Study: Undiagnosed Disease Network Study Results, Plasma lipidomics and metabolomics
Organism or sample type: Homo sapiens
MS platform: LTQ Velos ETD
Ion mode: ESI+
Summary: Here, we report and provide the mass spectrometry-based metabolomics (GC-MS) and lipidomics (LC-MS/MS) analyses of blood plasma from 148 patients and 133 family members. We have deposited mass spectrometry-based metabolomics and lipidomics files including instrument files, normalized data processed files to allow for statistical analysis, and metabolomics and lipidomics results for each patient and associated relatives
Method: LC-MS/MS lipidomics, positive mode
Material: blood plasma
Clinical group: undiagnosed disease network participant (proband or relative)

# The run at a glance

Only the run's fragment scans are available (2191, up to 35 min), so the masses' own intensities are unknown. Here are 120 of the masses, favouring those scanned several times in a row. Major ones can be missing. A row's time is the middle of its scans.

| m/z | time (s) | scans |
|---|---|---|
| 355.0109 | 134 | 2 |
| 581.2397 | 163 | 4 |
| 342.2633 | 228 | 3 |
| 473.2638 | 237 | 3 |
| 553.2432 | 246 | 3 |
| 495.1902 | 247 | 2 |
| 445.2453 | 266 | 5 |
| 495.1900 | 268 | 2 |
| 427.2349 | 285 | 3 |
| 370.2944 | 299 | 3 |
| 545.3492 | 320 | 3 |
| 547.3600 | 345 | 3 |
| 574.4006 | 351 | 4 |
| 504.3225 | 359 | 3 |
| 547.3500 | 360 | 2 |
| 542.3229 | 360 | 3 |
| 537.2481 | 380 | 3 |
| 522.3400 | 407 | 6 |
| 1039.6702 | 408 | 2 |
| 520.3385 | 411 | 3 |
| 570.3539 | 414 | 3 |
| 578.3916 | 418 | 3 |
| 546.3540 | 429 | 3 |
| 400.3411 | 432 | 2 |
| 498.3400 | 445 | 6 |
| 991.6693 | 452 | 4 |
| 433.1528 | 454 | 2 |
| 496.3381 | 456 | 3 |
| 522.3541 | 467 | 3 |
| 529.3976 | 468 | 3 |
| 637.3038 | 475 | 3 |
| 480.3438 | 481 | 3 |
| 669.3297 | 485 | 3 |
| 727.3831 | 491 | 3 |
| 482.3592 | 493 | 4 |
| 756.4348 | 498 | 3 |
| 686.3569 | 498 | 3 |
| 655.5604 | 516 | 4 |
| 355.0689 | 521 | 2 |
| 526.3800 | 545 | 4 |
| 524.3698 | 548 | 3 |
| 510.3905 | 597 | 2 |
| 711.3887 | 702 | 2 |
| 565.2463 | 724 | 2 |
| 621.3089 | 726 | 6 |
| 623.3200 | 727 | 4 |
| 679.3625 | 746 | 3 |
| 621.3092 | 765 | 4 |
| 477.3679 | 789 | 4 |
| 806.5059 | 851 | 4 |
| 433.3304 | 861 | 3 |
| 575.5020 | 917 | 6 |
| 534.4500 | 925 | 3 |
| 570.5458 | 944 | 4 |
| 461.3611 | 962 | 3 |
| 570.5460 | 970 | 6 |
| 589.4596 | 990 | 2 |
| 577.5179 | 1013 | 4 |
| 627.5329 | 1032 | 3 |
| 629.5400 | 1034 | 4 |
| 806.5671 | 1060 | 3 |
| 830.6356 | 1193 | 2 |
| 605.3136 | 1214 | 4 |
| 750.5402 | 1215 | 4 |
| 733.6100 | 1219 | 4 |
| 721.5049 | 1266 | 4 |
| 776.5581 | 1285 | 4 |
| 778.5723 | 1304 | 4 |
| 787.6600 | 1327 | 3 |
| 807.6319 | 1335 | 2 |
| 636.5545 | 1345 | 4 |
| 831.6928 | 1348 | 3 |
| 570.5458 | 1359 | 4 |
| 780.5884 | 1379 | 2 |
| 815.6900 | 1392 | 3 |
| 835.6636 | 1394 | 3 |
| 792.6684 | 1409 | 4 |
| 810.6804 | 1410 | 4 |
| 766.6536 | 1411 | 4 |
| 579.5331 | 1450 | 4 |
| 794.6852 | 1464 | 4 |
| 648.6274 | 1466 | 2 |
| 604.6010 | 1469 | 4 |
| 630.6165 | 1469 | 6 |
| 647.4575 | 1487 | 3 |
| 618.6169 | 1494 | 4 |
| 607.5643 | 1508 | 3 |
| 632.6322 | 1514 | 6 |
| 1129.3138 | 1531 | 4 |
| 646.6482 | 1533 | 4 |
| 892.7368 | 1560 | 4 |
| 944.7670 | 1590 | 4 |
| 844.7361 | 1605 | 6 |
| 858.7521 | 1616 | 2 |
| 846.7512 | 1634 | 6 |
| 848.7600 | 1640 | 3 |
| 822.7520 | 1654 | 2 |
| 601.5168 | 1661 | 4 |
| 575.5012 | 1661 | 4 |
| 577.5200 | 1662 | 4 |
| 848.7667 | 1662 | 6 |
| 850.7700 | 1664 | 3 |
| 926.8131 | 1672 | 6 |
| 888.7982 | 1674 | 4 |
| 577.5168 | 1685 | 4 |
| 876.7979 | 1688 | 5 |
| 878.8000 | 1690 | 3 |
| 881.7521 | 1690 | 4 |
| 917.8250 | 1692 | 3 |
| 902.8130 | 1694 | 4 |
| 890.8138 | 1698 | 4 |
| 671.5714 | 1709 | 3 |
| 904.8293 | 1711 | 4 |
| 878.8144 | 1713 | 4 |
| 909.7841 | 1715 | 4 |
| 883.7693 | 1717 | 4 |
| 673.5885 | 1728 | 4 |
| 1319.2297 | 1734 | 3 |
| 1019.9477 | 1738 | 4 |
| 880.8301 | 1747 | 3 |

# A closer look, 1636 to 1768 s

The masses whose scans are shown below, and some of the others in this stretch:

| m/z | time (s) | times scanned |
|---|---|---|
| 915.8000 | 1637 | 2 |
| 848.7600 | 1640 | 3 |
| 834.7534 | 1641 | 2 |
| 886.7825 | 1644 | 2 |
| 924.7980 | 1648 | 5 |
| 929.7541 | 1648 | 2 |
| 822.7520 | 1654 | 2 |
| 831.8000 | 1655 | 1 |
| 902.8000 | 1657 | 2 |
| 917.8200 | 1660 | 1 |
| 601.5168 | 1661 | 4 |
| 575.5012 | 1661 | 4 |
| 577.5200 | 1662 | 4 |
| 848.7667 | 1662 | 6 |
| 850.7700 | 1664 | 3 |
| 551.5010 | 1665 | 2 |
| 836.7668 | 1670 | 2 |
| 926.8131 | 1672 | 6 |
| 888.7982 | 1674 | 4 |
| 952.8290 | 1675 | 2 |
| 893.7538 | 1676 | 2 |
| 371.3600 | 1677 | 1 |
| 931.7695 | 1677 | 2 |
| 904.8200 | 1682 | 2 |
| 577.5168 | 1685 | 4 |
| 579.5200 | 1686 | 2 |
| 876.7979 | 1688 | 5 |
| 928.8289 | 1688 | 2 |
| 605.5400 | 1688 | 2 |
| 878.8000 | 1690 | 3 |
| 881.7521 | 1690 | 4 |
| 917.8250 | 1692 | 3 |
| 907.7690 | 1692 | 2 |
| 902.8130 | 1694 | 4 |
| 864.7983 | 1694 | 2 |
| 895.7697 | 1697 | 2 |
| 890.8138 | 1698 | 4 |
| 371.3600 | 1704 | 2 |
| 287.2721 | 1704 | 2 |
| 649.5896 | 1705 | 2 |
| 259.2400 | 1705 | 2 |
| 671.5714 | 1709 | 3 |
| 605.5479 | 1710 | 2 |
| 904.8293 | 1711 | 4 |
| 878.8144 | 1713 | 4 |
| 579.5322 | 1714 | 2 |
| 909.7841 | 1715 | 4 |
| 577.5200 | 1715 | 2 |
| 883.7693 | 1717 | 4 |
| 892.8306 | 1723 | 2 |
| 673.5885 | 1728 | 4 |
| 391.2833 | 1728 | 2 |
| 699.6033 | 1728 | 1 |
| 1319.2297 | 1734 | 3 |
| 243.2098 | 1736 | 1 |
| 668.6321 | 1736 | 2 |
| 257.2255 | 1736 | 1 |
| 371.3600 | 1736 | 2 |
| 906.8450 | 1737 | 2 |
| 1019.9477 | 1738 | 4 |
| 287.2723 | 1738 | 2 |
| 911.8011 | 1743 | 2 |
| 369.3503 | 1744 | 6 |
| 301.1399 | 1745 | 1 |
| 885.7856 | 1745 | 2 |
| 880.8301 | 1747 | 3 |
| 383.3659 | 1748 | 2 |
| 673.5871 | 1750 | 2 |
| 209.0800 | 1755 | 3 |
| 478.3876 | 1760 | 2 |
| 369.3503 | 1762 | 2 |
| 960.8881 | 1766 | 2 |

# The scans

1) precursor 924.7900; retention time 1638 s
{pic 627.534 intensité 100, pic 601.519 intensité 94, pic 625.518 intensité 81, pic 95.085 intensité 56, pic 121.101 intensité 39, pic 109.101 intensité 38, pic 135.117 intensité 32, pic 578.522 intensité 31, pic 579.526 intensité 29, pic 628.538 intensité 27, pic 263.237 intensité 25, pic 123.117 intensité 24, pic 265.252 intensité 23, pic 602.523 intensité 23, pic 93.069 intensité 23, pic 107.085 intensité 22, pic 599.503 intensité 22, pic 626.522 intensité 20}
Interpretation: Tentative composition C59H104NO6+.

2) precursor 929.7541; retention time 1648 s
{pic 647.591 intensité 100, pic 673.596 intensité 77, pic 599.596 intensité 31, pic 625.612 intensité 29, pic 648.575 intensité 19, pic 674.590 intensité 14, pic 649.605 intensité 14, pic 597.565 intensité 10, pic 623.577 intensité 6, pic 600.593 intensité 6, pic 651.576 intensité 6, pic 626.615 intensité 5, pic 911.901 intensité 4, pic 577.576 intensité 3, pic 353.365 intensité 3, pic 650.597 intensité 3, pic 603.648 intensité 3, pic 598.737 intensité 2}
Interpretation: C59H102NaO6+; most likely C59H102O6 as [M+Na]+. No structure assigned. Estimated probability 0.90. Likely class: Glycerolipids. A better scan would help confirm this.
Peak assignments: 599.596 = C38H79O4+; 623.577 = C43H75O2+; 625.612 = C40H81O4+; 647.591 = C40H80NaO4+

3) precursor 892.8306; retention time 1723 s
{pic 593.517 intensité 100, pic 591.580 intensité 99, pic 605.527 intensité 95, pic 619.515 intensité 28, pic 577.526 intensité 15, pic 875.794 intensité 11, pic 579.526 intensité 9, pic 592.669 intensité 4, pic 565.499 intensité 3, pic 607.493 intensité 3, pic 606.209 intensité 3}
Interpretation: Tentative composition C56H110NO6+.

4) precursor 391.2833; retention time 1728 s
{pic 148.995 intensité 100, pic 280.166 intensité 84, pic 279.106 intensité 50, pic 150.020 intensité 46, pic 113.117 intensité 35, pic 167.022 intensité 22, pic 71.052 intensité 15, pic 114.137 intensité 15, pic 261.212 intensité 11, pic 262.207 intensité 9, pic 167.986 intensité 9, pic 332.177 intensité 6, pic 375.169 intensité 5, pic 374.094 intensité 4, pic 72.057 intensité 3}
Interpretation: Tentative composition C24H39O4+. A better scan would help confirm this. Much of the strong signal is not assigned to this ion.

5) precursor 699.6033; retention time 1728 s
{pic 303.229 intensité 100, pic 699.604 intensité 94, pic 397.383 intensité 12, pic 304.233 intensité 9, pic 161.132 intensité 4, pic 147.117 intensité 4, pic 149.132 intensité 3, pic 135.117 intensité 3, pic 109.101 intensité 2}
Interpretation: [M+Na]+ of C47H80O2; probably SE 29:1/18:2, CCCCCC=CCC=CCCCCCCCC(=O)OC1CCC2(C)C(=CCC3C2CCC2(C)C(C(C)CCC(CC)C(C)C)CCC32)C1 or a near isomer. Estimated probability 0.79. Likely class: Steroids and steroid derivatives.
Peak assignments: 147.117 = C11H15+; 161.132 = C12H17+; 303.229 = C18H32NaO2+; 397.383 = C29H49+; 699.604 = precursor

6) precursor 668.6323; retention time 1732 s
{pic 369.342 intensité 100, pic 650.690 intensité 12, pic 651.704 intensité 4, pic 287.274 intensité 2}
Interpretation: Composition C45H82NO2+; not identified further. A better scan would help confirm this.

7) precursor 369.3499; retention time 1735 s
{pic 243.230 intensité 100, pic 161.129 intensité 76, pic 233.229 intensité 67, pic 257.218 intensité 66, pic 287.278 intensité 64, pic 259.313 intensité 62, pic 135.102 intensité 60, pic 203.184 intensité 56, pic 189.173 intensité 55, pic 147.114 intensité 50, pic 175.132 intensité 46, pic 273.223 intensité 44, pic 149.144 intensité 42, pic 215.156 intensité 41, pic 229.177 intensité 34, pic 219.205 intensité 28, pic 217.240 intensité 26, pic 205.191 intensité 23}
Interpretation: Tentative composition C27H45+. A better scan would help confirm this. Much of the strong signal is not assigned to this ion.

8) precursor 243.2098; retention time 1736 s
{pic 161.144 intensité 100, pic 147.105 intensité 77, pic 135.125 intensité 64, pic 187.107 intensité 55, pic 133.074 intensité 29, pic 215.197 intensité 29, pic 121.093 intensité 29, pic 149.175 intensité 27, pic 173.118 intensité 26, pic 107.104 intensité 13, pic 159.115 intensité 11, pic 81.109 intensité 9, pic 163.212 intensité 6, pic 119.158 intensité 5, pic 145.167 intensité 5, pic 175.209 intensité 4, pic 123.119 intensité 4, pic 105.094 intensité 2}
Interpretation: Composition C18H27+; not identified further. A better scan would help confirm this. Much of the strong signal is not assigned to this ion.

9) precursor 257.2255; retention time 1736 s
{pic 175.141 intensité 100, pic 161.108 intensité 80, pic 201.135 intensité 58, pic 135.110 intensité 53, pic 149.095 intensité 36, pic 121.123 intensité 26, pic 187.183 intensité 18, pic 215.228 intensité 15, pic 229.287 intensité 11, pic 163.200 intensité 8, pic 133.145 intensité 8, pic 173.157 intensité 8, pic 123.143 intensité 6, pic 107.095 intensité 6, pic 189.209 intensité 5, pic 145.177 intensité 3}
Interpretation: Composition C19H29+; not identified further. A better scan would help confirm this. Much of the strong signal is not assigned to this ion.

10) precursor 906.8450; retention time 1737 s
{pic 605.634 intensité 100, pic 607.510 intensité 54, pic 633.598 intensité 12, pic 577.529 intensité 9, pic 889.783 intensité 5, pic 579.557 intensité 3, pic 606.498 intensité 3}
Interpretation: Tentative composition C57H112NO6+. A better scan would help confirm this.

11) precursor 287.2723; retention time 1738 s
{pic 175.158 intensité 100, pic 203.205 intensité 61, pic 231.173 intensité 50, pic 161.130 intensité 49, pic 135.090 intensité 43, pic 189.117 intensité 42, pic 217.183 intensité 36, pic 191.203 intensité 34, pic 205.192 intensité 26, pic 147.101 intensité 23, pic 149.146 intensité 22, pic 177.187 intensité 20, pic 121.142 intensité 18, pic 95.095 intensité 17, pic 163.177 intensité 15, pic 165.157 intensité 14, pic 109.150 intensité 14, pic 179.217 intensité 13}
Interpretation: Composition C21H35+; not identified further. A better scan would help confirm this. Much of the strong signal is not assigned to this ion.

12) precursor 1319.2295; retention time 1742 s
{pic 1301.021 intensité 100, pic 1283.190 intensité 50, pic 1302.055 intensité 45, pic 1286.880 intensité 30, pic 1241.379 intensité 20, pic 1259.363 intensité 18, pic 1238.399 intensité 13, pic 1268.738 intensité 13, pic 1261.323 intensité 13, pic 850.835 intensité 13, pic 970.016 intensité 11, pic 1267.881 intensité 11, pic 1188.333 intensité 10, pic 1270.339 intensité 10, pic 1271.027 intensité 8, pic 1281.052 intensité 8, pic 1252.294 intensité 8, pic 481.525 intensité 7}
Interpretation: Composition C90H160NO4+; not identified further. Another ion of the same compound would help confirm this.

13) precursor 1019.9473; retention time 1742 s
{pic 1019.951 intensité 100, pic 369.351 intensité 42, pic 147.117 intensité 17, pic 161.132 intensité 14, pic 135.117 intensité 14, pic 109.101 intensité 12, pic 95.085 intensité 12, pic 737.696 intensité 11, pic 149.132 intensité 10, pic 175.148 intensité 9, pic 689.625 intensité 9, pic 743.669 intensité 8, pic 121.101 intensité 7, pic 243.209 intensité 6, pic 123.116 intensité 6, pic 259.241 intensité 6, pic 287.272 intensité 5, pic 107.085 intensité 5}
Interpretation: C72H123O2+; most likely C72H122O2 as [M+H]+. No structure assigned. A better scan would help confirm this. Estimated probability 0.71.
Peak assignments: 95.085 = C7H11+; 107.085 = C8H11+; 109.101 = C8H13+; 121.101 = C9H13+; 123.116 = C9H15+; 135.117 = C10H15+; 147.117 = C11H15+; 149.132 = C11H17+; 161.132 = C12H17+; 175.148 = C13H19+; 243.209 = C18H27+; 259.241 = C19H31+; 287.272 = C21H35+; 369.351 = C27H45+; 689.625 = C48H81O2+; 737.696 = C54H89+; 743.669 = C52H87O2+; 1019.951 = precursor
Structure candidates for C72H122O2 [M+H]+, most likely first: CC(C)CCCC(C)C1CCC2C3CC=C4CC(CCCCCCCCC=CCCCCCCCC(=O)OC5CCC6(C)C(=CCC7C6CCC6(C)C(C(C)CCCC(C)C)CCC76)C5)CCC4(C)C3CCC12C, p=0.25; none of these, p=0.75

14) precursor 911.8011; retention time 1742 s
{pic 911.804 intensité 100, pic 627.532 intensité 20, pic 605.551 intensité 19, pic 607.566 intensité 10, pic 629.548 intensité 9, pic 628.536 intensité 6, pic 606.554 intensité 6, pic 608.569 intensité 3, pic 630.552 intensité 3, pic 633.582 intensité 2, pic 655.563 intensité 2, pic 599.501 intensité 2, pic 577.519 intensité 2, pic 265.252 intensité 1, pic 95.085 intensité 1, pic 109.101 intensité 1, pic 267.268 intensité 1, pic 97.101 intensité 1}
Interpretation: C57H108NaO6+; most likely C57H108O6 as [M+Na]+. No structure assigned. Estimated probability 0.87. Likely class: Glycerolipids.
Peak assignments: 95.085 = C7H11+; 97.101 = C7H13+; 109.101 = C8H13+; 265.252 = C18H33O+; 267.268 = C18H35O+; 577.519 = C37H69O4+; 599.501 = C37H68NaO4+; 605.551 = C39H73O4+; 607.566 = C39H75O4+; 627.532 = C39H72NaO4+; 633.582 = C41H77O4+; 655.563 = C41H76NaO4+; 911.804 = precursor

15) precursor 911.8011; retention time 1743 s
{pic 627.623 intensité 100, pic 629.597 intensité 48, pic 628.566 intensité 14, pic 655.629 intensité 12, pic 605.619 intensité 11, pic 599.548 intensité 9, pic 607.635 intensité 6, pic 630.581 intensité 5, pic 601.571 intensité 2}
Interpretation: Composition C57H108NaO6+; not identified further. A better scan would help confirm this.

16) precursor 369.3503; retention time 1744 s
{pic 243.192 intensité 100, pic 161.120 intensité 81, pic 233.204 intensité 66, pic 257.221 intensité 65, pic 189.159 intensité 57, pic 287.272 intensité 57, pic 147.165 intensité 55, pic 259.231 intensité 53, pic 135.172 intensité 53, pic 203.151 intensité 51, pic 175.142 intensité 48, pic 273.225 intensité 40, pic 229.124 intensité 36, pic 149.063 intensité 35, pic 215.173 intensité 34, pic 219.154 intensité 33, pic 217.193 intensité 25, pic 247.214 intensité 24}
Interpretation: Composition C27H45+; not identified further. A better scan would help confirm this. Much of the strong signal is not assigned to this ion.

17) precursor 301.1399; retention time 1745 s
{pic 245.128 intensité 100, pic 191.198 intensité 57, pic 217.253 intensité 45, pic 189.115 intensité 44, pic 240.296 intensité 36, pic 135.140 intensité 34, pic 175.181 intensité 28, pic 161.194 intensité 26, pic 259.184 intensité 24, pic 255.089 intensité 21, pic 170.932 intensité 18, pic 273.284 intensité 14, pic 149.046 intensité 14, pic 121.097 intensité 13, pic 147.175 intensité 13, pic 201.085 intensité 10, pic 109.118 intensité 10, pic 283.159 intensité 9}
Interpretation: Tentative composition C16H22NaO4+. A better scan would help confirm this.

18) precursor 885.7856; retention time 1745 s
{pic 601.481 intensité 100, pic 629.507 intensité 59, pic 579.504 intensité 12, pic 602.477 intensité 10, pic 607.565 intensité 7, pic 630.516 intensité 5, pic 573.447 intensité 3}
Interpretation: C55H106NaO6+; most likely C55H106O6 as [M+Na]+. No structure assigned. Estimated probability 0.92. Likely class: Glycerolipids. A better scan would help confirm this.
Peak assignments: 601.481 = C36H66NaO5+; 629.507 = C38H70NaO5+

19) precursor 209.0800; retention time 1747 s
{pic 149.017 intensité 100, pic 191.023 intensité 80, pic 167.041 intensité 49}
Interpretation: Reads as calcium adduct ion (CaC5H17N2O4+). Estimated probability 0.74.

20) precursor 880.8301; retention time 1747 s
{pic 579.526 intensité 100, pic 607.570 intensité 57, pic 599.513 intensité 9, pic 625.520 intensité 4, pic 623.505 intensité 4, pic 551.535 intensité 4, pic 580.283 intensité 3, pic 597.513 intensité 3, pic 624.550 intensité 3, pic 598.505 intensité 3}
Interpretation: Elutes with scan 18, and the two masses fit one molecule, C55H106O6, as [M+Na]+ there and [M+NH4]+ here. So this ion is probably C55H110NO6+.

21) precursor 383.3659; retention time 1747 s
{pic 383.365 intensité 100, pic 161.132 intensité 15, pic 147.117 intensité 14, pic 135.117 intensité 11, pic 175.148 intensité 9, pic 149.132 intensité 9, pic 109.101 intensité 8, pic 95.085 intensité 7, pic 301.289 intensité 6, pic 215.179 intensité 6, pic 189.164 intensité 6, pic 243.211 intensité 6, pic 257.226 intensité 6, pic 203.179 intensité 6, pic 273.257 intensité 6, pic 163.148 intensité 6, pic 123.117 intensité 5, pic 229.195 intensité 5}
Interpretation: Composition C28H47+; not identified further. Estimated probability 1.00. Likely class: Steroids and steroid derivatives.
Peak assignments: 95.085 = C7H11+; 109.101 = C8H13+; 123.117 = C9H15+; 135.117 = C10H15+; 147.117 = C11H15+; 149.132 = C11H17+; 161.132 = C12H17+; 163.148 = C12H19+; 175.148 = C13H19+; 189.164 = C14H21+ loss of C14H26; 203.179 = C15H23+ loss of C13H24; 215.179 = C16H23+ loss of C12H24; 229.195 = C17H25+ loss of C11H22; 243.211 = C18H27+ loss of C10H20; 257.226 = C19H29+ loss of C9H18; 273.257 = C20H33+ loss of C8H14; 301.289 = C22H37+ loss of C6H10; 383.365 = precursor

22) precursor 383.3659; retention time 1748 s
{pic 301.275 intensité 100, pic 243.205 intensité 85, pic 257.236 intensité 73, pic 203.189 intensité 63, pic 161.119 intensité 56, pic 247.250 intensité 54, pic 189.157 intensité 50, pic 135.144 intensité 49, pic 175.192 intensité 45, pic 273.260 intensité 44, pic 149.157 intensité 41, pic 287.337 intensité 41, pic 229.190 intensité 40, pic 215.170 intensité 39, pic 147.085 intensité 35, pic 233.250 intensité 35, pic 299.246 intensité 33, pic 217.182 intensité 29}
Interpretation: Composition C28H47+; not identified further. A better scan would help confirm this. Much of the strong signal is not assigned to this ion.

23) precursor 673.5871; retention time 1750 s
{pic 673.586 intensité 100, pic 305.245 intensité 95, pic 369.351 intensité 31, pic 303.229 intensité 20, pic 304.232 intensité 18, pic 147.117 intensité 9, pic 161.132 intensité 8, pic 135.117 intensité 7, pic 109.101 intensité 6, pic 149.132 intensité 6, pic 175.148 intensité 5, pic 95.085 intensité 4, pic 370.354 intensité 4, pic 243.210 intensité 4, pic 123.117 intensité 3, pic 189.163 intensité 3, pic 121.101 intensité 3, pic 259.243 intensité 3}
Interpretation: Tentatively the lipid CE 18:1 (C45H78O2, [M+Na]+). Estimated probability 0.51.
Peak assignments: 95.085 = C7H11+; 109.101 = C8H13+; 135.117 = C10H15+; 147.117 = C11H15+; 149.132 = C11H17+; 161.132 = C12H17+; 175.148 = C13H19+; 243.210 = C18H27+; 303.229 = C18H32NaO2+; 305.245 = C18H34NaO2+; 369.351 = C27H45+; 673.586 = precursor

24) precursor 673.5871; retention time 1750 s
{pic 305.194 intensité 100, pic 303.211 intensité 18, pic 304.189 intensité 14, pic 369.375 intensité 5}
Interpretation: Composition C45H78NaO2+; not identified further. A better scan would help confirm this. Much of the strong signal is not assigned to this ion.

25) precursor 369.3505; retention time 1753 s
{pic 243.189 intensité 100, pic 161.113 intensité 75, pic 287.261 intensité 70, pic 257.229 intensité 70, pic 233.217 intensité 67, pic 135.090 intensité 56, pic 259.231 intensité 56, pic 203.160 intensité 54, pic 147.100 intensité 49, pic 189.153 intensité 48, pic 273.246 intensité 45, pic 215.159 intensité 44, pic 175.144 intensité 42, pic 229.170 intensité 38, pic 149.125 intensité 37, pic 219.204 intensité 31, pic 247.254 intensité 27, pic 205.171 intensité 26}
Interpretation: Tentative composition C27H45+. A better scan would help confirm this. Much of the strong signal is not assigned to this ion.

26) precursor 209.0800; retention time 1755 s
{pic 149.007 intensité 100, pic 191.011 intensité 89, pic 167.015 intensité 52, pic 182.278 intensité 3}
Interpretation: Composition C11H13O4+; not identified further. A better scan would help confirm this. Much of the strong signal is not assigned to this ion.

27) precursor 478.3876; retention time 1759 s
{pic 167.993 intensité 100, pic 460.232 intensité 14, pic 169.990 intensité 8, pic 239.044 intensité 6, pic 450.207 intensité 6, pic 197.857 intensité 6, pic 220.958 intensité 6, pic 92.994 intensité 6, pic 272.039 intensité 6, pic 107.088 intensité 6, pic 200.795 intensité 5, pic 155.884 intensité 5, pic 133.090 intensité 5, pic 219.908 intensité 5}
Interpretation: Tentative composition C29H52NO4+. A better scan would help confirm this.

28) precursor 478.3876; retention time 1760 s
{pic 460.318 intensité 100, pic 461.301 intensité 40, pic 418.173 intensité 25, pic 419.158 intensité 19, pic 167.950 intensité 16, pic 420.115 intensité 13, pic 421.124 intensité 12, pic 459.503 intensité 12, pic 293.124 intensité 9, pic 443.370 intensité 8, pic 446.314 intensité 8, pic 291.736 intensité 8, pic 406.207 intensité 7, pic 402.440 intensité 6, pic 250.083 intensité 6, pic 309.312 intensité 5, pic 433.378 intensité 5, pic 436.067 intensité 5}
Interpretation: Tentative composition C29H52NO4+. Much of the strong signal is not assigned to this ion.

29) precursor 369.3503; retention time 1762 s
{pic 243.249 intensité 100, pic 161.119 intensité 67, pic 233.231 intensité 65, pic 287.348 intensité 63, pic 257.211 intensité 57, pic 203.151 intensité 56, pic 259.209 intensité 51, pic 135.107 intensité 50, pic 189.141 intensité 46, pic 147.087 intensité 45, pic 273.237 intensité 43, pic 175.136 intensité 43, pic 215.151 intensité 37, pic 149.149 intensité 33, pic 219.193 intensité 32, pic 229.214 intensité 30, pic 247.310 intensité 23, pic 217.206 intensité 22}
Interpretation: Tentative composition C27H45+. A better scan would help confirm this. Much of the strong signal is not assigned to this ion.

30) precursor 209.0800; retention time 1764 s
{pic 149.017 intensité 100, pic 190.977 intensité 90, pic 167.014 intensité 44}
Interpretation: Tentative composition C11H13O4+. A better scan would help confirm this. Much of the strong signal is not assigned to this ion.

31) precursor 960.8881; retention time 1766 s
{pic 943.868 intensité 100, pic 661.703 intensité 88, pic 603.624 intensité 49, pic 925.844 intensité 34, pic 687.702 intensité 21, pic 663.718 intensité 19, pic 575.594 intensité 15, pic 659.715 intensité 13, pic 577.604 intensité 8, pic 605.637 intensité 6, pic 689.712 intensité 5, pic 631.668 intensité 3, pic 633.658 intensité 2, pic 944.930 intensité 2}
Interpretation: Tentative composition C61H118NO6+. A better scan would help confirm this.

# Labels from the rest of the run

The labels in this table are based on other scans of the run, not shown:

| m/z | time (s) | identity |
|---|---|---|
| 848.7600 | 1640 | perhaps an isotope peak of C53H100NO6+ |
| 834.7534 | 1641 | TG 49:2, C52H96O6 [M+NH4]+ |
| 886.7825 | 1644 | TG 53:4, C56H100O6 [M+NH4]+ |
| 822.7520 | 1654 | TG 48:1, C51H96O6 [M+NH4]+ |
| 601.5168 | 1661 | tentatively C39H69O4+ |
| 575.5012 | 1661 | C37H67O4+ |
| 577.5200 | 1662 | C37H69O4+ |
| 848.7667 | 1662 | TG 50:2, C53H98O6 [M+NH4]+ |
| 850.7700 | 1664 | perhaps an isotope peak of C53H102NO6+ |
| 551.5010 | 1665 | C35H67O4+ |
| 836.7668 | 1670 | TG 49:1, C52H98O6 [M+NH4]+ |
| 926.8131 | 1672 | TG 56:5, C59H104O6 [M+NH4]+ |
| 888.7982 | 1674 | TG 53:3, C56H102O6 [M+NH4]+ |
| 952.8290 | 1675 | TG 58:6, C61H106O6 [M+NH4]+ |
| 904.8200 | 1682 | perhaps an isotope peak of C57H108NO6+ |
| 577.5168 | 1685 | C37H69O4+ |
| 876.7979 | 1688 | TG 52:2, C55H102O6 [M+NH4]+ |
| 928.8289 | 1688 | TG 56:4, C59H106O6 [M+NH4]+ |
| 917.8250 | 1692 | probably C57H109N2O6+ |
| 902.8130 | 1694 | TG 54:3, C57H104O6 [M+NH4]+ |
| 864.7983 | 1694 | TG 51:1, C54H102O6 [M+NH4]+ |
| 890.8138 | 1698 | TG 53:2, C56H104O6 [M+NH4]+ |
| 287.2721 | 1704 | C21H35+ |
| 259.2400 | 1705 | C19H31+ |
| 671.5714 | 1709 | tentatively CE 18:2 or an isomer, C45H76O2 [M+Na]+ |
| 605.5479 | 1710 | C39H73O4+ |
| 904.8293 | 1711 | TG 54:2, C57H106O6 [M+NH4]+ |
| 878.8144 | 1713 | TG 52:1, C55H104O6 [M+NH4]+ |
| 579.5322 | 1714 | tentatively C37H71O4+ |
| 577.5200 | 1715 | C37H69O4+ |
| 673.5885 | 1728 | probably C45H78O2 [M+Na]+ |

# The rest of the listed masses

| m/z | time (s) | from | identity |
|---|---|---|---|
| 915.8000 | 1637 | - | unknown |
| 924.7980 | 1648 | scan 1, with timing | probably [M+NH4]+ of the molecule that gives 929.7541 (C59H102O6) |
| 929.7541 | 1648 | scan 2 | probably C59H102O6 [M+Na]+ |
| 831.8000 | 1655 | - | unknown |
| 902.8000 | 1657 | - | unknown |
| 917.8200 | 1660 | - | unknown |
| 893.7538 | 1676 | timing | probably [M+Na]+ of the molecule that gives 888.7982 (TG 53:3) |
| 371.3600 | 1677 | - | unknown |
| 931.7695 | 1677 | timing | probably [M+Na]+ of the molecule that gives 926.8131 (TG 56:5) |
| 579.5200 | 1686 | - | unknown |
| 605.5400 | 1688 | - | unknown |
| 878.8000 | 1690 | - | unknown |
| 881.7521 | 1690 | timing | probably [M+Na]+ of the molecule that gives 876.7979 (TG 52:2) |
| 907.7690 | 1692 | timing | probably [M+Na]+ of the molecule that gives 902.8130 (TG 54:3) |
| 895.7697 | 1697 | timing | probably [M+Na]+ of the molecule that gives 890.8138 (TG 53:2) |
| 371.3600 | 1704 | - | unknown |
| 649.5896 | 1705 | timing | probably [M+H]+ of the molecule that gives 671.5714 (tentatively CE 18:2 or an isomer) |
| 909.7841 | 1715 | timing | probably [M+Na]+ of the molecule that gives 904.8293 (TG 54:2) |
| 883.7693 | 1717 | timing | probably [M+Na]+ of the molecule that gives 878.8144 (TG 52:1) |
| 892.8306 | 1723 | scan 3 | tentatively C56H110NO6+ |
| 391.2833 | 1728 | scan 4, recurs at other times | tentatively C24H39O4+ (the spectrum may be mixed) (perhaps background, or a peak's tail) |
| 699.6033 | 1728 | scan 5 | likely SE 29:1/18:2 or an isomer, C47H80O2 [M+Na]+ |
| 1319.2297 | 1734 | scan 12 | probably C90H160NO4+ |
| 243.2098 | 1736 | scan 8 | probably C18H27+ (the spectrum may be mixed) |
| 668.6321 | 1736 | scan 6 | probably C45H82NO2+ |
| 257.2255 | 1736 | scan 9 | probably C19H29+ (the spectrum may be mixed) |
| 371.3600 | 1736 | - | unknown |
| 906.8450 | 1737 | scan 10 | tentatively C57H112NO6+ |
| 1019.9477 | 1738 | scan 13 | probably C72H122O2 [M+H]+ |
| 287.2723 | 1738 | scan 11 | probably C21H35+ (the spectrum may be mixed) |
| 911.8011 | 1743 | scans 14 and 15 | probably C57H108O6 [M+Na]+ |
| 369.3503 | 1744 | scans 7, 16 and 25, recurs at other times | tentatively C27H45+ (the spectrum may be mixed) (perhaps background, or a peak's tail) |
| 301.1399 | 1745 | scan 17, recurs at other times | tentatively C16H22NaO4+ (perhaps background, or a peak's tail) |
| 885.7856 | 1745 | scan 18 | probably C55H106O6 [M+Na]+ |
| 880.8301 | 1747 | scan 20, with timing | probably [M+NH4]+ of the molecule that gives 885.7856 (C55H106O6) |
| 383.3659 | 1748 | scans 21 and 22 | C28H47+ |
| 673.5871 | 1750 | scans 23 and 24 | tentatively CE 18:1, C45H78O2 [M+Na]+ |
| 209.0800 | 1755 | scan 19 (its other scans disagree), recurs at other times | probably a calcium adduct ion (perhaps background, or a peak's tail) |
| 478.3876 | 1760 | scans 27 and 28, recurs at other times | tentatively C29H52NO4+ (perhaps background, or a peak's tail) |
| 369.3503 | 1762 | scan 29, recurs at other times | tentatively C27H45+ (the spectrum may be mixed) (perhaps background, or a peak's tail) |
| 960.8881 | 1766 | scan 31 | tentatively C61H118NO6+ |

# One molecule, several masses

- At 1648 s, 2 masses probably come from one molecule, C59H102O6: 929.7541 [M+Na]+ and 924.7980 [M+NH4]+.
- At 1672 s, 2 masses probably come from one molecule, TG 56:5 (C59H104O6): 926.8131 [M+NH4]+ and 931.7695 [M+Na]+.
- At 1674 s, 2 masses probably come from one molecule, TG 53:3 (C56H102O6): 888.7982 [M+NH4]+ and 893.7538 [M+Na]+.
- At 1688 s, 2 masses probably come from one molecule, TG 52:2 (C55H102O6): 876.7979 [M+NH4]+ and 881.7521 [M+Na]+.
- At 1694 s, 2 masses probably come from one molecule, TG 54:3 (C57H104O6): 902.8130 [M+NH4]+ and 907.7690 [M+Na]+.
- At 1698 s, 2 masses probably come from one molecule, TG 53:2 (C56H104O6): 890.8138 [M+NH4]+ and 895.7697 [M+Na]+.
- At 1709 s, 2 masses probably come from one molecule, tentatively CE 18:2 or an isomer (C45H76O2): 671.5714 [M+Na]+ and 649.5896 [M+H]+.
- At 1711 s, 2 masses probably come from one molecule, TG 54:2 (C57H106O6): 904.8293 [M+NH4]+ and 909.7841 [M+Na]+.
- At 1713 s, 2 masses probably come from one molecule, TG 52:1 (C55H104O6): 878.8144 [M+NH4]+ and 883.7693 [M+Na]+.
- At 1745 s, 2 masses probably come from one molecule, C55H106O6: 885.7856 [M+Na]+ and 880.8301 [M+NH4]+.